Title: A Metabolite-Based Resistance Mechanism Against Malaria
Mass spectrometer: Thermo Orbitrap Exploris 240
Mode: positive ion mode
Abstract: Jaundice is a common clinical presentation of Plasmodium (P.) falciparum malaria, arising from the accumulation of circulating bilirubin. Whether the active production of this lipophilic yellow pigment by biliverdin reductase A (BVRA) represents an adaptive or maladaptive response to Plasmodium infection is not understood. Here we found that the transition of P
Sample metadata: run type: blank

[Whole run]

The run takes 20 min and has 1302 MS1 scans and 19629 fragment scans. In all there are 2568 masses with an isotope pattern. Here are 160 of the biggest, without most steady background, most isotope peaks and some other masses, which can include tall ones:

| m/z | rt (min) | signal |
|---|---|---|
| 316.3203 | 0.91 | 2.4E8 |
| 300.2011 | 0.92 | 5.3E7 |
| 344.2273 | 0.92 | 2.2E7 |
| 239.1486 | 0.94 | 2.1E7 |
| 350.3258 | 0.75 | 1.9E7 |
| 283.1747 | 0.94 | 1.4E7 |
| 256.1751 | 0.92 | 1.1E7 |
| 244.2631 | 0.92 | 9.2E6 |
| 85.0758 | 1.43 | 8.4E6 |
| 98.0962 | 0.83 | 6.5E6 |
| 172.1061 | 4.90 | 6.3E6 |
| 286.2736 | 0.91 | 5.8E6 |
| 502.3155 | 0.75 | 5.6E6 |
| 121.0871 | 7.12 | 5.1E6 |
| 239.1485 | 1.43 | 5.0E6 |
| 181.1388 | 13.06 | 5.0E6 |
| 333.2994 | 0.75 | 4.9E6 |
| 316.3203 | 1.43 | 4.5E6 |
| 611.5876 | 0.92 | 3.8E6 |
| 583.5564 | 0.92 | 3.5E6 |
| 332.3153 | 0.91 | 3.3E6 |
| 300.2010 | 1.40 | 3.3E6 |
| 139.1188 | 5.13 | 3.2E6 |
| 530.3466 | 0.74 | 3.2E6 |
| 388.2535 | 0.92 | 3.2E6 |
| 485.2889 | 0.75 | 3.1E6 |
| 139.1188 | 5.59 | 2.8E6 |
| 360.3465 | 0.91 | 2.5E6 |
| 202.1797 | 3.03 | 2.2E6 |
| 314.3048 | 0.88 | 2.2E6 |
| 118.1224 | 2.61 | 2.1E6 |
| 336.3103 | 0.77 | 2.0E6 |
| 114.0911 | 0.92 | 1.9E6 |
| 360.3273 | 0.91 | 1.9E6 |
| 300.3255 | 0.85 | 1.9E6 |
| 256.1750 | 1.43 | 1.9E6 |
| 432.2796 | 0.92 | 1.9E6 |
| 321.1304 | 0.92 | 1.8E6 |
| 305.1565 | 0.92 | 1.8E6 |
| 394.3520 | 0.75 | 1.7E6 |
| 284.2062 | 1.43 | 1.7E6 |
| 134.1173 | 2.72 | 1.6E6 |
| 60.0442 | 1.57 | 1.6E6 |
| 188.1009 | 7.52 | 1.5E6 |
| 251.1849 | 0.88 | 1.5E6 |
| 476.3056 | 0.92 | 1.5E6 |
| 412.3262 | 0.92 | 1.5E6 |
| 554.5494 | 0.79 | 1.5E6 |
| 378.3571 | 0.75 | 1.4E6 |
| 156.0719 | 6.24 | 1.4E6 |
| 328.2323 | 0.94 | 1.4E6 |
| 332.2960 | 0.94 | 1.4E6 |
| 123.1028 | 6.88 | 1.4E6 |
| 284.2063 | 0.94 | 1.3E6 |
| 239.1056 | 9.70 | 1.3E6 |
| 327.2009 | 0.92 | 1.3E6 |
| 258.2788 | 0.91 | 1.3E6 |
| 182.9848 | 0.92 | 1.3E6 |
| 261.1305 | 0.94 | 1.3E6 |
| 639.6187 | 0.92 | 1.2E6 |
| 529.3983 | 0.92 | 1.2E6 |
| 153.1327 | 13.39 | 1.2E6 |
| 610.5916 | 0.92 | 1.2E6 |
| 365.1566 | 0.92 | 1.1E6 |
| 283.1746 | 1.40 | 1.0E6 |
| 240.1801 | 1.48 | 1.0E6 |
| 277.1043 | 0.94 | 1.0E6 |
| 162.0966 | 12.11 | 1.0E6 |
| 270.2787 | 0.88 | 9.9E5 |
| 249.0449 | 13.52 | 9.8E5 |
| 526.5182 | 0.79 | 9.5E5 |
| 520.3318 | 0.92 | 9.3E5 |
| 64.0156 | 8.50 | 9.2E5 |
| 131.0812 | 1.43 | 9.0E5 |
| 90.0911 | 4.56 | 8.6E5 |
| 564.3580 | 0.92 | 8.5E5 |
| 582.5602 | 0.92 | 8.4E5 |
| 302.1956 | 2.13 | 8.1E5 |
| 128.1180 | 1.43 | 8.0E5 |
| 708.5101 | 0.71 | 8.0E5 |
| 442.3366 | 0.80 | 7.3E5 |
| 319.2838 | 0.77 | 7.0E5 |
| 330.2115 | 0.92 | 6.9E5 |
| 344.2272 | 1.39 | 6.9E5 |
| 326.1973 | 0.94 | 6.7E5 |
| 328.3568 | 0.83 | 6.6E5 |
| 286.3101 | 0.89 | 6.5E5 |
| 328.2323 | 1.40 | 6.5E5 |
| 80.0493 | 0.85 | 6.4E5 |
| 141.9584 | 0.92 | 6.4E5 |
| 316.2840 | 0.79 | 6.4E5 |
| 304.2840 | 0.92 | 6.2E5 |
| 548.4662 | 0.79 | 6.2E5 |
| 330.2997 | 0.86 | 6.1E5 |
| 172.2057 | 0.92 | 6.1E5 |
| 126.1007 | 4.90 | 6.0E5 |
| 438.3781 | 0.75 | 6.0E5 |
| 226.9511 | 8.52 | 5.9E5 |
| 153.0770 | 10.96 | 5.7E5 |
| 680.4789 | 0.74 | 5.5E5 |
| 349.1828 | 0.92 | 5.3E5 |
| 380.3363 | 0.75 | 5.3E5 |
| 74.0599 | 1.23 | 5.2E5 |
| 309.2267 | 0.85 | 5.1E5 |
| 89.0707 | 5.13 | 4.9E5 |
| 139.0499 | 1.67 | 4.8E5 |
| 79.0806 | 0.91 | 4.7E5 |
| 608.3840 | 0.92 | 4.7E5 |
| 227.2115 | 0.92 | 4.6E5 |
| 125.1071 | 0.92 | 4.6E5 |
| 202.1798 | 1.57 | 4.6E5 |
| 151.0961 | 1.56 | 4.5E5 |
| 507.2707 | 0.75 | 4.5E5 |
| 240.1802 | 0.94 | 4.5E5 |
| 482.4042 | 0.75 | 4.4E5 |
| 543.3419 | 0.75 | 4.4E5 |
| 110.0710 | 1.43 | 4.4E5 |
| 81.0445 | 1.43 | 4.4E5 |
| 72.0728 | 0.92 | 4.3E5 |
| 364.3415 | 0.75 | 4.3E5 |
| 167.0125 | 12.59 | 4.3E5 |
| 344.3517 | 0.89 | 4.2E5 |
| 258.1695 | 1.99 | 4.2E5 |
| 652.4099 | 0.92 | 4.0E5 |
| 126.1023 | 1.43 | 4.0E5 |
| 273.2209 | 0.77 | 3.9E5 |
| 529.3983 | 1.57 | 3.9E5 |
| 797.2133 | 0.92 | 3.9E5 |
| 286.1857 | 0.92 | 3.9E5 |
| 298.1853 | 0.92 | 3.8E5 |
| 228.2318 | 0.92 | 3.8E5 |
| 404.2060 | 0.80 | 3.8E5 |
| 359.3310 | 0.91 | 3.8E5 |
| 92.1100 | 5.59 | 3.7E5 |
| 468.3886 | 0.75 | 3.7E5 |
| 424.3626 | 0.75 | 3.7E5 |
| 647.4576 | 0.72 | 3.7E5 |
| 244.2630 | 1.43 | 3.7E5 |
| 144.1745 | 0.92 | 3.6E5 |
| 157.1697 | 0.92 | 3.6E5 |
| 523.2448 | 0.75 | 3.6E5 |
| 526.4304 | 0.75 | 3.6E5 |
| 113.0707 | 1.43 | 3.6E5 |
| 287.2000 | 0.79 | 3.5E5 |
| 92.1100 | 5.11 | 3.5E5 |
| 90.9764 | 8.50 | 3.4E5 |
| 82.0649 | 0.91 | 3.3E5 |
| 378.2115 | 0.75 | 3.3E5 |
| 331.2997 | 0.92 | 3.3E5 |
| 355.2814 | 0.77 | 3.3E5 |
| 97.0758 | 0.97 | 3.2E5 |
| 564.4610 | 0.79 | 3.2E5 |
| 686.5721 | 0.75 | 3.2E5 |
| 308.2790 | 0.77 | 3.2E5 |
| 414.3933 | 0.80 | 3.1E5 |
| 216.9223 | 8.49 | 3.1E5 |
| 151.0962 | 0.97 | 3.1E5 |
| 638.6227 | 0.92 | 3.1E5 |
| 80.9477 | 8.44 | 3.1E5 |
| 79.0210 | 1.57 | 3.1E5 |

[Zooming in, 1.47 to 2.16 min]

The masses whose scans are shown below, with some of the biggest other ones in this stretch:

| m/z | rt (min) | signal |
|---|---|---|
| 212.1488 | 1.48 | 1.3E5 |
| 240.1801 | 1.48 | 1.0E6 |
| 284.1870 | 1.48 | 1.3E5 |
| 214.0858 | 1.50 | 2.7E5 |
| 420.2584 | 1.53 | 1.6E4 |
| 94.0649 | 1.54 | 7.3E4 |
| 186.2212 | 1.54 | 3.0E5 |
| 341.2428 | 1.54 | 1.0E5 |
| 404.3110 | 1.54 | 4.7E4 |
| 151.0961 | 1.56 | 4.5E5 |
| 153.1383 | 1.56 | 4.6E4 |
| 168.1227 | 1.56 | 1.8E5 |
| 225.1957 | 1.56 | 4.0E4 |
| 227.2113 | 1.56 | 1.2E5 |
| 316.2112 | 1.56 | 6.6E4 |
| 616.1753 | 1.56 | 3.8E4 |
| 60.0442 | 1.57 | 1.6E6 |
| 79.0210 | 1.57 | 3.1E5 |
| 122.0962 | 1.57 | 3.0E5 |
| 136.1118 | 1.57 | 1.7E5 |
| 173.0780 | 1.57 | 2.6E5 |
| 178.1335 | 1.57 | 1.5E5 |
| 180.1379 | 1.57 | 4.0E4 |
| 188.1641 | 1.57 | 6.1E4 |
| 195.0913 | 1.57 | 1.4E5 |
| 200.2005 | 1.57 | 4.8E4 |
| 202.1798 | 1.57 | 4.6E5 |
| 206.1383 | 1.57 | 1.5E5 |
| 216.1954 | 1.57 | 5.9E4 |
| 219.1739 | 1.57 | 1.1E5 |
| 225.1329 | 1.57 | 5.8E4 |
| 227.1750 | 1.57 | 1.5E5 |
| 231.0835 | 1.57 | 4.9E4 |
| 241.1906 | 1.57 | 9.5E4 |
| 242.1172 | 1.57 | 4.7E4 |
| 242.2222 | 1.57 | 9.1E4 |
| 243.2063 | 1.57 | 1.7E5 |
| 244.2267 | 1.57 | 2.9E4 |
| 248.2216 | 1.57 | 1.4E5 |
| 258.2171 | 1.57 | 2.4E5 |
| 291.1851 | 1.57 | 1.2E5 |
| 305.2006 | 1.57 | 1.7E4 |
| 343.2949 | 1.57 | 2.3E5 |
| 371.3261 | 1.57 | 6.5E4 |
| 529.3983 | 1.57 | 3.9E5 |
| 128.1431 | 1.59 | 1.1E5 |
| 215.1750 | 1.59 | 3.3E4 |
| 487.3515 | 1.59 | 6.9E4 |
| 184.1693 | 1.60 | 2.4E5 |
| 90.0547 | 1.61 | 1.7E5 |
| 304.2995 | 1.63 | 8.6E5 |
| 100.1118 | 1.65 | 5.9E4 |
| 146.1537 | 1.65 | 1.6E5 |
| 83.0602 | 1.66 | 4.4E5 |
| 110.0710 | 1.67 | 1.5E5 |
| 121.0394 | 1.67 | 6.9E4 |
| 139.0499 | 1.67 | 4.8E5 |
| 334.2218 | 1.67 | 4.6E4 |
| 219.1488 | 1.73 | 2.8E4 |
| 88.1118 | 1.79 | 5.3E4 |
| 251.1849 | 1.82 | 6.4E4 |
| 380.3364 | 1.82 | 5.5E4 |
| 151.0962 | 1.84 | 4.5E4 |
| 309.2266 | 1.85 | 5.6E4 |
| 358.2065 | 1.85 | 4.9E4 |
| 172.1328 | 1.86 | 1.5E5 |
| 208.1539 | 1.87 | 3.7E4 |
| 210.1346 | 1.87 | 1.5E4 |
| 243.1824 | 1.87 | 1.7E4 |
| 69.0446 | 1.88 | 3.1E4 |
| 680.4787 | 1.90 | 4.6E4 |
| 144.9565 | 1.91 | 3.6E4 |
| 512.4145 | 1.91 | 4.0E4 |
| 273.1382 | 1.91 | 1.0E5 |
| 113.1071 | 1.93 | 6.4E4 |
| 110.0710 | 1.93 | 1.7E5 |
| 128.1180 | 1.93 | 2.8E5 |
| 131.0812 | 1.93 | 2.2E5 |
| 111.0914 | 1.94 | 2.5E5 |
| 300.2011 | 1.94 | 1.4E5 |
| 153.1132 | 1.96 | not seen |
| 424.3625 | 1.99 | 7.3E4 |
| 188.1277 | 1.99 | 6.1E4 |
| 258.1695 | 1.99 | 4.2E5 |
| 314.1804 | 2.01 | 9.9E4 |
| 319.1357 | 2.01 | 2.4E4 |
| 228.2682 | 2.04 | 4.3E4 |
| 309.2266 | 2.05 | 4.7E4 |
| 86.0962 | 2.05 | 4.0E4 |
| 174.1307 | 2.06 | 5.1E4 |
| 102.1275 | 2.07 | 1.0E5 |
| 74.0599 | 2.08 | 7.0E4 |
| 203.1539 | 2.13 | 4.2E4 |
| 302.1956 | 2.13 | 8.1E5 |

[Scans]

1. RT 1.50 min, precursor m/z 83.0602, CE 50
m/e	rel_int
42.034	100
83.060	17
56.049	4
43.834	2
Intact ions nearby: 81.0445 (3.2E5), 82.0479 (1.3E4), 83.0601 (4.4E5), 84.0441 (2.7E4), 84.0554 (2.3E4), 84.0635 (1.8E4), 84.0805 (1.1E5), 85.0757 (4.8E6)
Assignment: The ion is C4H7N2+. Confidence 0.99.
Peaks:
42.034 C2H4N+ (C2H3N lost)
56.049 C3H6N+ (HCN lost)
83.060 C4H7N2+ (precursor)

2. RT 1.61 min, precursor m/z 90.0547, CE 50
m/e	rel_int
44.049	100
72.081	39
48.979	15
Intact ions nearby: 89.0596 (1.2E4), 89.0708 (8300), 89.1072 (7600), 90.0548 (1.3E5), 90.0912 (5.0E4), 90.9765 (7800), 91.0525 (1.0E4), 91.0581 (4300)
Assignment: The ion is C3H8NO2+. Confidence 1.00.
Peaks:
44.049 C2H6N+ (CH2O2 lost)

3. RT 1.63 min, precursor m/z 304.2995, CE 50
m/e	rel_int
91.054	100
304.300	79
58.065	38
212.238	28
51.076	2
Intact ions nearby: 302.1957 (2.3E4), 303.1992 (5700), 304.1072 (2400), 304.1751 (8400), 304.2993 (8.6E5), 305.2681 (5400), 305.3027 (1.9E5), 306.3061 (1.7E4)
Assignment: Benzododecinium, CCCCCCCCCCCC[N+](C)(C)Cc1ccccc1 or a close isomer (C21H38N, [M]+). Confidence 0.97. Likely class: Benzene and substituted derivatives.
Peaks:
58.065 C3H8N+
91.054 C7H7+
212.238 C14H30N+ (C7H8 lost)
304.300 C21H38N+ (precursor)

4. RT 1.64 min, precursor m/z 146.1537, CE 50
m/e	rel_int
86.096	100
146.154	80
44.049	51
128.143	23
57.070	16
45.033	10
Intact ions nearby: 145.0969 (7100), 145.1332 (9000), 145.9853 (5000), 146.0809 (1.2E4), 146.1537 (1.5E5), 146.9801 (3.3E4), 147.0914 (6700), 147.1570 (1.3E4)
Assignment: Ion C8H20NO+, likely [M+H]+ of C8H19NO; structure open. Confidence 0.99.
Chance of each structure for C8H19NO [M+H]+:
N,N-dibutylhydroxylamine, CCCCN(O)CCCC (0.07)
4-(butylamino)butan-2-ol, CCCCNCCC(C)O (0.06)
something else (0.87)
Peaks:
44.049 C2H6N+
45.033 C2H5O+
57.070 C4H9+ (C4H11NO lost)
86.096 C5H12N+ (C3H8O lost)
128.143 C8H18N+ (H2O lost)
146.154 C8H20NO+ (precursor)

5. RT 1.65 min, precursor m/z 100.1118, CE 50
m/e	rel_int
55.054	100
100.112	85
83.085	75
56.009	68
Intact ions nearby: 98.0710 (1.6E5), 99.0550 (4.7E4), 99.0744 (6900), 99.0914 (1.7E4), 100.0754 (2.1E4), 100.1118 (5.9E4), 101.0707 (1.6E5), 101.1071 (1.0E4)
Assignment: The ion is C6H14N+. Confidence 1.00.
Peaks:
55.054 C4H7+ (C2H7N lost)
83.085 C6H11+ (NH3 lost)
100.112 C6H14N+ (precursor)

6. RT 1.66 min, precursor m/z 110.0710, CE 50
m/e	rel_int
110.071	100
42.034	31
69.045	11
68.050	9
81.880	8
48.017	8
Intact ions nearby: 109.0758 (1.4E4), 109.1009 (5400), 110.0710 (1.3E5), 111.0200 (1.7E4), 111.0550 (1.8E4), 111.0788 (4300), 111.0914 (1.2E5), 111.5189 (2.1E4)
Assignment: The ion is C5H8N3+. Confidence 0.98.
Peaks:
42.034 C2H4N+ (C3H4N2 lost)
68.050 C4H6N+ (CH2N2 lost)
69.045 C3H5N2+ (C2H3N lost)
110.071 C5H8N3+ (precursor)

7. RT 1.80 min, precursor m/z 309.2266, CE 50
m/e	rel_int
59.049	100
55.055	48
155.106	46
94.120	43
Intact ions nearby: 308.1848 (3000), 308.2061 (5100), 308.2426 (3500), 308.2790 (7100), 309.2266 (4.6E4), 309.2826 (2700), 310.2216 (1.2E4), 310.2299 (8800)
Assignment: The ion is C15H33O6+. Confidence 0.95.
Chance of each structure for C15H32O6 [M+H]+:
PPG (5), CC(O)COC(C)COC(C)COC(C)COC(C)CO (0.18)
1,2,3-Tris((1-ethoxy)ethoxy)propane, CCOC(C)OCC(COC(C)OCC)OC(C)OCC (0.11)
something else (0.71)
Peaks:
55.055 C4H7+
59.049 C3H7O+
155.106 C9H15O2+

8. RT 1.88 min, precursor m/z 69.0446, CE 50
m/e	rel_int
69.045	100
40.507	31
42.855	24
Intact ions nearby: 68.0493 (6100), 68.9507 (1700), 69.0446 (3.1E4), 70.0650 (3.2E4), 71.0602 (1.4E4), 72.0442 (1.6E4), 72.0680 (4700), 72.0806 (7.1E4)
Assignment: The ion is C3H5N2+. May be an in-source fragment.

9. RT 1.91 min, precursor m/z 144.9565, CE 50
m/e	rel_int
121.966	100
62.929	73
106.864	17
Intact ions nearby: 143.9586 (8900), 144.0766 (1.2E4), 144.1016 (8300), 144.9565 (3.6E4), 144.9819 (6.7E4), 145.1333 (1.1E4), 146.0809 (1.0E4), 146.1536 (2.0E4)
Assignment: Likely inorganic or metal-containing ion. This scan alone may not settle the call. Confidence 0.78. The spectrum may be mixed.

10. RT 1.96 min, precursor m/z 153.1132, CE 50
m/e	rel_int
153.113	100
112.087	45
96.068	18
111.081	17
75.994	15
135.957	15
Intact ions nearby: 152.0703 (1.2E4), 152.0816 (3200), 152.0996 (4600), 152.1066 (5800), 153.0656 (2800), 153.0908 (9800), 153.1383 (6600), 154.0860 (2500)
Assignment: The ion is C7H13N4+. Confidence 0.95.
Peaks:
112.087 C5H10N3+ (C2H3N lost)
153.113 C7H13N4+ (precursor)

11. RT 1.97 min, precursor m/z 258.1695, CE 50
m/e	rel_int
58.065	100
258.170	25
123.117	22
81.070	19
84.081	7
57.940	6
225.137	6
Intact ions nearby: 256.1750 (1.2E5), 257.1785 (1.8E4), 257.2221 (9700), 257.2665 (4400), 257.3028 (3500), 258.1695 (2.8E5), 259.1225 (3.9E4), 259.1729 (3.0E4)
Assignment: Ion C13H24NO4+, likely [M+H]+ of C13H23NO4; structure open. Confidence 0.99.
Chance of each structure for C13H23NO4 [M+H]+:
4-oxo-4-(2,2,6,6-tetramethylpiperidin-4-yl)oxybutanoic acid, CC1(C)CC(OC(=O)CCC(=O)O)CC(C)(C)N1 (0.39)
COC(=O)CC(=O)OC1CC(C)(C)NC(C)(C)C1 (0.07)
something else (0.54)
Peaks:
58.065 C3H8N+
81.070 C6H9+
84.081 C5H10N+
123.117 C9H15+
258.170 C13H24NO4+ (precursor)

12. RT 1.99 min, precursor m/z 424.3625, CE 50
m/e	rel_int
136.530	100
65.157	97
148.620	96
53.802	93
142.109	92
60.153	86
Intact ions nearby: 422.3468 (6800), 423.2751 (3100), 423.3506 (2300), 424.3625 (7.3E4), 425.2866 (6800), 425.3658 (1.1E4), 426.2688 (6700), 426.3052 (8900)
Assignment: Ion formula probably C22H50NO6+. This scan alone may not settle the call. Some main peaks are unassigned, so the spectrum may be mixed.

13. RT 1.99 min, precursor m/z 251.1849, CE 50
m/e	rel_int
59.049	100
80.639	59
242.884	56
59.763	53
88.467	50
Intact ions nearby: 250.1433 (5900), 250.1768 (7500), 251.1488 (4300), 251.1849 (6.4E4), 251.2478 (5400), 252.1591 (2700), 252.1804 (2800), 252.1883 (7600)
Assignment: The ion is C12H27O5+. This scan alone may not settle the call. Some main peaks are unassigned, so the spectrum may be mixed.

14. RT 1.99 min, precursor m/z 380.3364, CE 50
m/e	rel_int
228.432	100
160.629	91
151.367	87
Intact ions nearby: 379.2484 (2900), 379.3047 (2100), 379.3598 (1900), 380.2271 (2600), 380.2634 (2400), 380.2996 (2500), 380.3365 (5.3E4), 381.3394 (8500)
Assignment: Ion formula probably C20H46NO5+. This scan alone may not settle the call. Some main peaks are unassigned, so the spectrum may be mixed.

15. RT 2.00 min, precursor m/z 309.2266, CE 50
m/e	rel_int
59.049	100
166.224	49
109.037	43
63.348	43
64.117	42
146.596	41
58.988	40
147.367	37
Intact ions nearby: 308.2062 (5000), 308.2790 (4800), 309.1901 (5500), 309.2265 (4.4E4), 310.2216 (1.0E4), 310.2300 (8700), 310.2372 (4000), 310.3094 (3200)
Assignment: Ion formula probably C15H33O6+. Some main peaks are unassigned, so the spectrum may be mixed.

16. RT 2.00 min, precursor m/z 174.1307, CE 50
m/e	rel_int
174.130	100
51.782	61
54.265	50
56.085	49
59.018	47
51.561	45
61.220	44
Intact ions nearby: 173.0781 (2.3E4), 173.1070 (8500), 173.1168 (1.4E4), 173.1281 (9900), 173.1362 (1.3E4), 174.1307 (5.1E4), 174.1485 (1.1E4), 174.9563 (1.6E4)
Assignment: The ion is C9H20NS+. This scan alone may not settle the call. Some main peaks are unassigned, so the spectrum may be mixed.

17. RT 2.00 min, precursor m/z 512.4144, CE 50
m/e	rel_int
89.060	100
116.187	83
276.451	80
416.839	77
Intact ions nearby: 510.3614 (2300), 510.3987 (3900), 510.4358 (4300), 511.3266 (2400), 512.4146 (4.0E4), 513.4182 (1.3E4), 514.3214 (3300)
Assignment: Ion formula probably C26H58NO8+. This scan alone may not settle the call. Some main peaks are unassigned, so the spectrum may be mixed.

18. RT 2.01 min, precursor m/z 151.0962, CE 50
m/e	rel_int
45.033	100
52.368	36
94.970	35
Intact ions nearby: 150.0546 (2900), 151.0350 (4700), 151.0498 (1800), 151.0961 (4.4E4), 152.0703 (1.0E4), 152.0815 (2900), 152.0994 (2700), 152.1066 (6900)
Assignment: The ion is C6H15O4+. This scan alone may not settle the call. Confidence 0.98.
Chance of each structure for C6H14O4 [M+H]+:
Triethylene glycol, OCCOCCOCCO (0.23)
2,4-dimethoxybutane-1,3-diol, COCC(O)C(CO)OC (0.03)
something else (0.74)
Peaks:
45.033 C2H5O+

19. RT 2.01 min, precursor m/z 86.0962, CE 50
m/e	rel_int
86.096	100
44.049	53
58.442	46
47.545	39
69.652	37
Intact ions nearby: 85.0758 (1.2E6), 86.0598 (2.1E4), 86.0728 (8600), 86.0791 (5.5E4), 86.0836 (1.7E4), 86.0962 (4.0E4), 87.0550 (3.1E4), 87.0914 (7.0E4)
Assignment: The ion is C5H12N+. This scan alone may not settle the call. The spectrum may be mixed.

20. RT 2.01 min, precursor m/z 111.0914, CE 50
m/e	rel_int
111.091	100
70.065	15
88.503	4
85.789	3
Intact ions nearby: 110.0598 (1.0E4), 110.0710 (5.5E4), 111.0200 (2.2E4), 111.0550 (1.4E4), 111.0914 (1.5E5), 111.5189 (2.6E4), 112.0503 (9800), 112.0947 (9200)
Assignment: The ion is C6H11N2+. This scan alone may not settle the call. Confidence 0.97.
Peaks:
70.065 C4H8N+ (C2H3N lost)
111.091 C6H11N2+ (precursor)

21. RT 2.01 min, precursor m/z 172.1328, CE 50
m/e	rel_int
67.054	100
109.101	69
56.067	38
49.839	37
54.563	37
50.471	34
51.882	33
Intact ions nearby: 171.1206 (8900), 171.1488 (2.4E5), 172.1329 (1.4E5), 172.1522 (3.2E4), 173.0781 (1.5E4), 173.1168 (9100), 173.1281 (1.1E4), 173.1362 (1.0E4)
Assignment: The ion is C9H18NO2+. Some main peaks are unassigned, so the spectrum may be mixed.

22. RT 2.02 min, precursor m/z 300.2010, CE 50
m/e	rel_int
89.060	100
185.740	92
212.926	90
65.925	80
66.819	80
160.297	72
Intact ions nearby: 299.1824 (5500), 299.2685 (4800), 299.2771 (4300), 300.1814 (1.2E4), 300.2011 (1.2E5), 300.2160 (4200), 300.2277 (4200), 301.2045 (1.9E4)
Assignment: The ion is C12H30NO7+. This ion alone may not settle the call. Some main peaks are unassigned, so the spectrum may be mixed.

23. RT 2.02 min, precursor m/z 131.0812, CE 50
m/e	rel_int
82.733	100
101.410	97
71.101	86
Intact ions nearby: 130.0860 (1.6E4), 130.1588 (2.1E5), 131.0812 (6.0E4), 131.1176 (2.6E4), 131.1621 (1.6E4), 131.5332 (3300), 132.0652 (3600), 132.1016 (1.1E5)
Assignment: The ion is C5H11N2O2+. This scan alone may not settle the call.

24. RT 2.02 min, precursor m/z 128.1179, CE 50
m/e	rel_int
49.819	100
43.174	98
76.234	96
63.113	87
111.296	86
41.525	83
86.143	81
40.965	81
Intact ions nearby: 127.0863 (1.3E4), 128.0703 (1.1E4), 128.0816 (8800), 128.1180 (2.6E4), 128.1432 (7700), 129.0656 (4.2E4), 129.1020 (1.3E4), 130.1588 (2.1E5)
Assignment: Ion formula probably C6H14N3+. This ion alone may not settle the call. Some main peaks are unassigned, so the spectrum may be mixed. The spectrum may be mixed.

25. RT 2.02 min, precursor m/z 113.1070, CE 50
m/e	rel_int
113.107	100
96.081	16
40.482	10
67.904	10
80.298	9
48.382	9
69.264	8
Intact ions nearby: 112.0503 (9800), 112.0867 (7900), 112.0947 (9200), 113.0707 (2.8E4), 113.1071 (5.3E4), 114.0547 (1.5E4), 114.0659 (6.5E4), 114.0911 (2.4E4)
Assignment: The ion is C6H13N2+. This scan alone may not settle the call.

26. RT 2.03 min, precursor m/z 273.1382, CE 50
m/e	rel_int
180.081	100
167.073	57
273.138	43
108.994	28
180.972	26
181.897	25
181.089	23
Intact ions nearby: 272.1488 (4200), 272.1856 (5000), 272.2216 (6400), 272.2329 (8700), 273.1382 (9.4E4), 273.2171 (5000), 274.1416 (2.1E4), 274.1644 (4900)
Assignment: Ion formula probably C19H17N2+. Confidence 0.65.
Peaks:
167.073 C12H9N+•
180.081 C13H10N+ (C6H7N lost)
181.089 C13H11N+•
273.138 C19H17N2+ (precursor)

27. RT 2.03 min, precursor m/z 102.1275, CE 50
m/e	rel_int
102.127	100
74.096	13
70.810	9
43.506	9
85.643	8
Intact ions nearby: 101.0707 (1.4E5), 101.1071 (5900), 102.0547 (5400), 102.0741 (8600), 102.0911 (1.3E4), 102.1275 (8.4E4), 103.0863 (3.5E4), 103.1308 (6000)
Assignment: The ion is C6H16N+. This scan alone may not settle the call.

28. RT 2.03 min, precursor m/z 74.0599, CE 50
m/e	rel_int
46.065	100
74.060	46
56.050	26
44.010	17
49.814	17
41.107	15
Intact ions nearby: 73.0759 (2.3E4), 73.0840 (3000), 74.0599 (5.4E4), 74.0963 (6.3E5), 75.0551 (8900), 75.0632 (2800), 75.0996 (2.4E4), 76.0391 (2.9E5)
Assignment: The ion is C3H8NO+. Confidence 0.99. The spectrum may be mixed.
Chance of each structure for C3H7NO [M+H]+:
N-Methylacetamide, CNC(C)=O (0.12)
Acetone oxime, CC(C)=NO (0.11)
2-aminoprop-2-en-1-ol, C=C(N)CO (0.04)
something else (0.73)
Peaks:
46.065 C2H8N+ (CO lost)
56.050 C3H6N+ (H2O lost)
74.060 C3H8NO+ (precursor)

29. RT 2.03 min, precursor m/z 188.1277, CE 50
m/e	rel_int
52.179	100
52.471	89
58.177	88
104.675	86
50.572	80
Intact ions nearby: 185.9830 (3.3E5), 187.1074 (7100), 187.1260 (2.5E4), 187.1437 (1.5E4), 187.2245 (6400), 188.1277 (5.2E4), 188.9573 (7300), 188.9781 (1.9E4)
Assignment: The ion is C9H18NO3+. This scan alone may not settle the call. Some main peaks are unassigned, so the spectrum may be mixed.

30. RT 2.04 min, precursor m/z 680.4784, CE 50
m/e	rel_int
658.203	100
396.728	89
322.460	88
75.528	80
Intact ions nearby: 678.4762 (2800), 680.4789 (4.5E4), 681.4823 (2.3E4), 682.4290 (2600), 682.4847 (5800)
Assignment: Ion formula probably C42H67NO4P+. This ion alone may not settle the call. Some main peaks are unassigned, so the spectrum may be mixed.

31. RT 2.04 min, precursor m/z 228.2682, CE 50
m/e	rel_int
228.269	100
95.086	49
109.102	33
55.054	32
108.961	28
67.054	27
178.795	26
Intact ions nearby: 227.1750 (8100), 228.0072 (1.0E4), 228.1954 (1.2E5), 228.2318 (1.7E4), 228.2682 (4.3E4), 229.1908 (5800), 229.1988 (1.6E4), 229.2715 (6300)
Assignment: Ion formula probably C15H34N+. The spectrum may be mixed.

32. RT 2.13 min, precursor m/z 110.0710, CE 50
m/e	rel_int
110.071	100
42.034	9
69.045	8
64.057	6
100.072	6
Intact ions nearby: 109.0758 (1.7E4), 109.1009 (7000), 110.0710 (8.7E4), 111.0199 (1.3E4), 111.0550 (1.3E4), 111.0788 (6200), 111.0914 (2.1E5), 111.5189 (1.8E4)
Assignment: The ion is C5H8N3+. Confidence 1.00.
Peaks:
42.034 C2H4N+ (C3H4N2 lost)
69.045 C3H5N2+ (C2H3N lost)
110.071 C5H8N3+ (precursor)

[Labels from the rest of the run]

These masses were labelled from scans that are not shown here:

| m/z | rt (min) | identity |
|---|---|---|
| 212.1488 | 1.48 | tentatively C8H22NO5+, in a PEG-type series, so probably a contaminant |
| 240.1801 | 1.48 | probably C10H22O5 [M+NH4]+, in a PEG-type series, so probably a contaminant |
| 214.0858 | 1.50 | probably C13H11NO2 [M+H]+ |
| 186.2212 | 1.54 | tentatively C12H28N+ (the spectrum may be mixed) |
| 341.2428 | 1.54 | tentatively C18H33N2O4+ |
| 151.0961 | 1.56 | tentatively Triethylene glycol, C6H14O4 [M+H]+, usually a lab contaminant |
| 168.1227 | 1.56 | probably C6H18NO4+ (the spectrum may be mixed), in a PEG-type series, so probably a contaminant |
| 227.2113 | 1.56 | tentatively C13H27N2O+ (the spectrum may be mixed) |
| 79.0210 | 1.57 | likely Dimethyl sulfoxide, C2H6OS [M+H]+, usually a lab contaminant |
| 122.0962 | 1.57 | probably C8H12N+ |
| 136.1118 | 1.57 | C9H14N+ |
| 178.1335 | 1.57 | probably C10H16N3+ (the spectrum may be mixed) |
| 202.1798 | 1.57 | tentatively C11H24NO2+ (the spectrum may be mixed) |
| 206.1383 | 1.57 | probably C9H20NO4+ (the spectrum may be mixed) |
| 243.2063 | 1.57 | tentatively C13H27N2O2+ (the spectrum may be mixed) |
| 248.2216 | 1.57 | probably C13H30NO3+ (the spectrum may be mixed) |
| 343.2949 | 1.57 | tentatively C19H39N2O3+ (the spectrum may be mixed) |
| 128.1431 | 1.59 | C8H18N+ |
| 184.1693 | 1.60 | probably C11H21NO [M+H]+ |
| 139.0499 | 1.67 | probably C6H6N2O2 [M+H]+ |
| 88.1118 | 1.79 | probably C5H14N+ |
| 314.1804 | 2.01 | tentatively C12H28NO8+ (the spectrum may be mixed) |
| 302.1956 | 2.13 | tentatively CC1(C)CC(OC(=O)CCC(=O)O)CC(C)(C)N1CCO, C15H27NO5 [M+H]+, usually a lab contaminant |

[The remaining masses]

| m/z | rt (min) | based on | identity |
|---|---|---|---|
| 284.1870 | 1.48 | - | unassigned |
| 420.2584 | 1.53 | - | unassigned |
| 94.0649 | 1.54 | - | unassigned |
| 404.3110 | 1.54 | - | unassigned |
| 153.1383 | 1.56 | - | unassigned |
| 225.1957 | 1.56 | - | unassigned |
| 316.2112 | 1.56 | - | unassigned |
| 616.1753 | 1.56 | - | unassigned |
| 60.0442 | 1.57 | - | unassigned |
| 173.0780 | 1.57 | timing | probably [M+Na]+ of the molecule that gives 151.0961 (tentatively Triethylene glycol), usually a lab contaminant |
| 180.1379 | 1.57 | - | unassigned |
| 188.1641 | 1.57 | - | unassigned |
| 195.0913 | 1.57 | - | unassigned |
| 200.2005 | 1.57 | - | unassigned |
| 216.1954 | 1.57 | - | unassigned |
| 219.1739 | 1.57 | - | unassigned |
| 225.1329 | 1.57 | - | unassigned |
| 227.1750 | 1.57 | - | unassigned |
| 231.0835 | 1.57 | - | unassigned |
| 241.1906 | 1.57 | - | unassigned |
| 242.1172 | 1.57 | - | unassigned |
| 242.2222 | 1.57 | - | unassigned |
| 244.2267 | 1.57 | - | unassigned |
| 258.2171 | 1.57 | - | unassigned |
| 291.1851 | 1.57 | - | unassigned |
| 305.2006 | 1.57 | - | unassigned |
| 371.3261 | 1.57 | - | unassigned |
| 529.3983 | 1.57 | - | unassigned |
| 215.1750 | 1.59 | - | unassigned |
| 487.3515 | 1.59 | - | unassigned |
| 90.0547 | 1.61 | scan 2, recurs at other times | C3H8NO2+ (perhaps background, or a peak's tail) |
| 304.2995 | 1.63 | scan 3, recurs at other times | Benzododecinium or an isomer, C21H38N [M]+, usually a lab contaminant (perhaps background, or a peak's tail) |
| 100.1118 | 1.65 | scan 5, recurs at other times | C6H14N+ (perhaps background, or a peak's tail) |
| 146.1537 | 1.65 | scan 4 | probably C8H19NO [M+H]+ |
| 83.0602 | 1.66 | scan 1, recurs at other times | C4H7N2+ (perhaps background, or a peak's tail) |
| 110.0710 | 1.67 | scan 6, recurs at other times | C5H8N3+ (perhaps background, or a peak's tail) |
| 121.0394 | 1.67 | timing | probably [M+H-H2O]+ of the molecule that gives 139.0499 (C6H6N2O2) |
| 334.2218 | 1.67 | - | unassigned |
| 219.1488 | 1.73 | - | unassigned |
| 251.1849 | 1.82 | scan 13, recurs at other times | probably C12H27O5+ (the spectrum may be mixed) (perhaps background, or a peak's tail) |
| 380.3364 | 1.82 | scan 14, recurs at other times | tentatively C20H46NO5+ (the spectrum may be mixed) (perhaps background, or a peak's tail) |
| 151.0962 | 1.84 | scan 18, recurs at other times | probably C6H15O4+ (perhaps background, or a peak's tail) |
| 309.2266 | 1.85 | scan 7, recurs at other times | C15H33O6+ (perhaps background, or a peak's tail) |
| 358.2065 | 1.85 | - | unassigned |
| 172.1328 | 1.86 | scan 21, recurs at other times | probably C9H18NO2+ (the spectrum may be mixed) (perhaps background, or a peak's tail) |
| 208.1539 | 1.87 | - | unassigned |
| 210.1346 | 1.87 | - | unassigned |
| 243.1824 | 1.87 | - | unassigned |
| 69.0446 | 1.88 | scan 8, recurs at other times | probably C3H5N2+ (perhaps background, or a peak's tail) |
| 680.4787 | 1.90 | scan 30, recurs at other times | tentatively C42H67NO4P+ (the spectrum may be mixed) (perhaps background, or a peak's tail) |
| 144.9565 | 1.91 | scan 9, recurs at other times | probably an inorganic or metal-containing ion (perhaps background, or a peak's tail) |
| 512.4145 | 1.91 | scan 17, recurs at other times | tentatively C26H58NO8+ (the spectrum may be mixed) (perhaps background, or a peak's tail) |
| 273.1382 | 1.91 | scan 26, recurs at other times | tentatively C19H17N2+ (perhaps background, or a peak's tail) |
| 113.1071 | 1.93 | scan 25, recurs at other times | probably C6H13N2+ (perhaps background, or a peak's tail) |
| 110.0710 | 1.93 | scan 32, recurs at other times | C5H8N3+ (perhaps background, or a peak's tail) |
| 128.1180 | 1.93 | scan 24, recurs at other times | tentatively C6H14N3+ (the spectrum may be mixed) (perhaps background, or a peak's tail) |
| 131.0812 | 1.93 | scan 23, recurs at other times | probably C5H11N2O2+ (perhaps background, or a peak's tail) |
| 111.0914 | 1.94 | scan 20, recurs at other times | probably C6H11N2+ (perhaps background, or a peak's tail) |
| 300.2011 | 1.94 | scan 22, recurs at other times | probably C12H30NO7+ (the spectrum may be mixed) (perhaps background, or a peak's tail) |
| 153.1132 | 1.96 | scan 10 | C7H13N4+ (not in the survey scan, so doubtful) |
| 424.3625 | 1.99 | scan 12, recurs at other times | tentatively C22H50NO6+ (the spectrum may be mixed) (perhaps background, or a peak's tail) |
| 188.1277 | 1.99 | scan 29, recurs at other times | probably C9H18NO3+ (the spectrum may be mixed) (perhaps background, or a peak's tail) |
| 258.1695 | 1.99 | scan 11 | probably C13H23NO4 [M+H]+ |
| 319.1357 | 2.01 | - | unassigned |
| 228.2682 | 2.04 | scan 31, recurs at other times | tentatively C15H34N+ (the spectrum may be mixed) (perhaps background, or a peak's tail) |
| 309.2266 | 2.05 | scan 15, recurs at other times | tentatively C15H33O6+ (the spectrum may be mixed) (perhaps background, or a peak's tail) |
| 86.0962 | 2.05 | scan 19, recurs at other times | probably C5H12N+ (the spectrum may be mixed) (perhaps background, or a peak's tail) |
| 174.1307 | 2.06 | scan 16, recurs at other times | probably C9H20NS+ (the spectrum may be mixed) (perhaps background, or a peak's tail) |
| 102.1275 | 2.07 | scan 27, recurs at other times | probably C6H16N+ (perhaps background, or a peak's tail) |
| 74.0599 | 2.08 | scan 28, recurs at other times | C3H8NO+ (the spectrum may be mixed) (perhaps background, or a peak's tail) |
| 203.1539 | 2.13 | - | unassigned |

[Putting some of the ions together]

- At 1.56 min, 2 masses probably come from one molecule, tentatively Triethylene glycol (C6H14O4), usually a lab contaminant: 151.0961 [M+H]+ and 173.0780 [M+Na]+.
- At 1.67 min, 2 masses probably come from one molecule, C6H6N2O2: 139.0499 [M+H]+ and 121.0394 [M+H-H2O]+.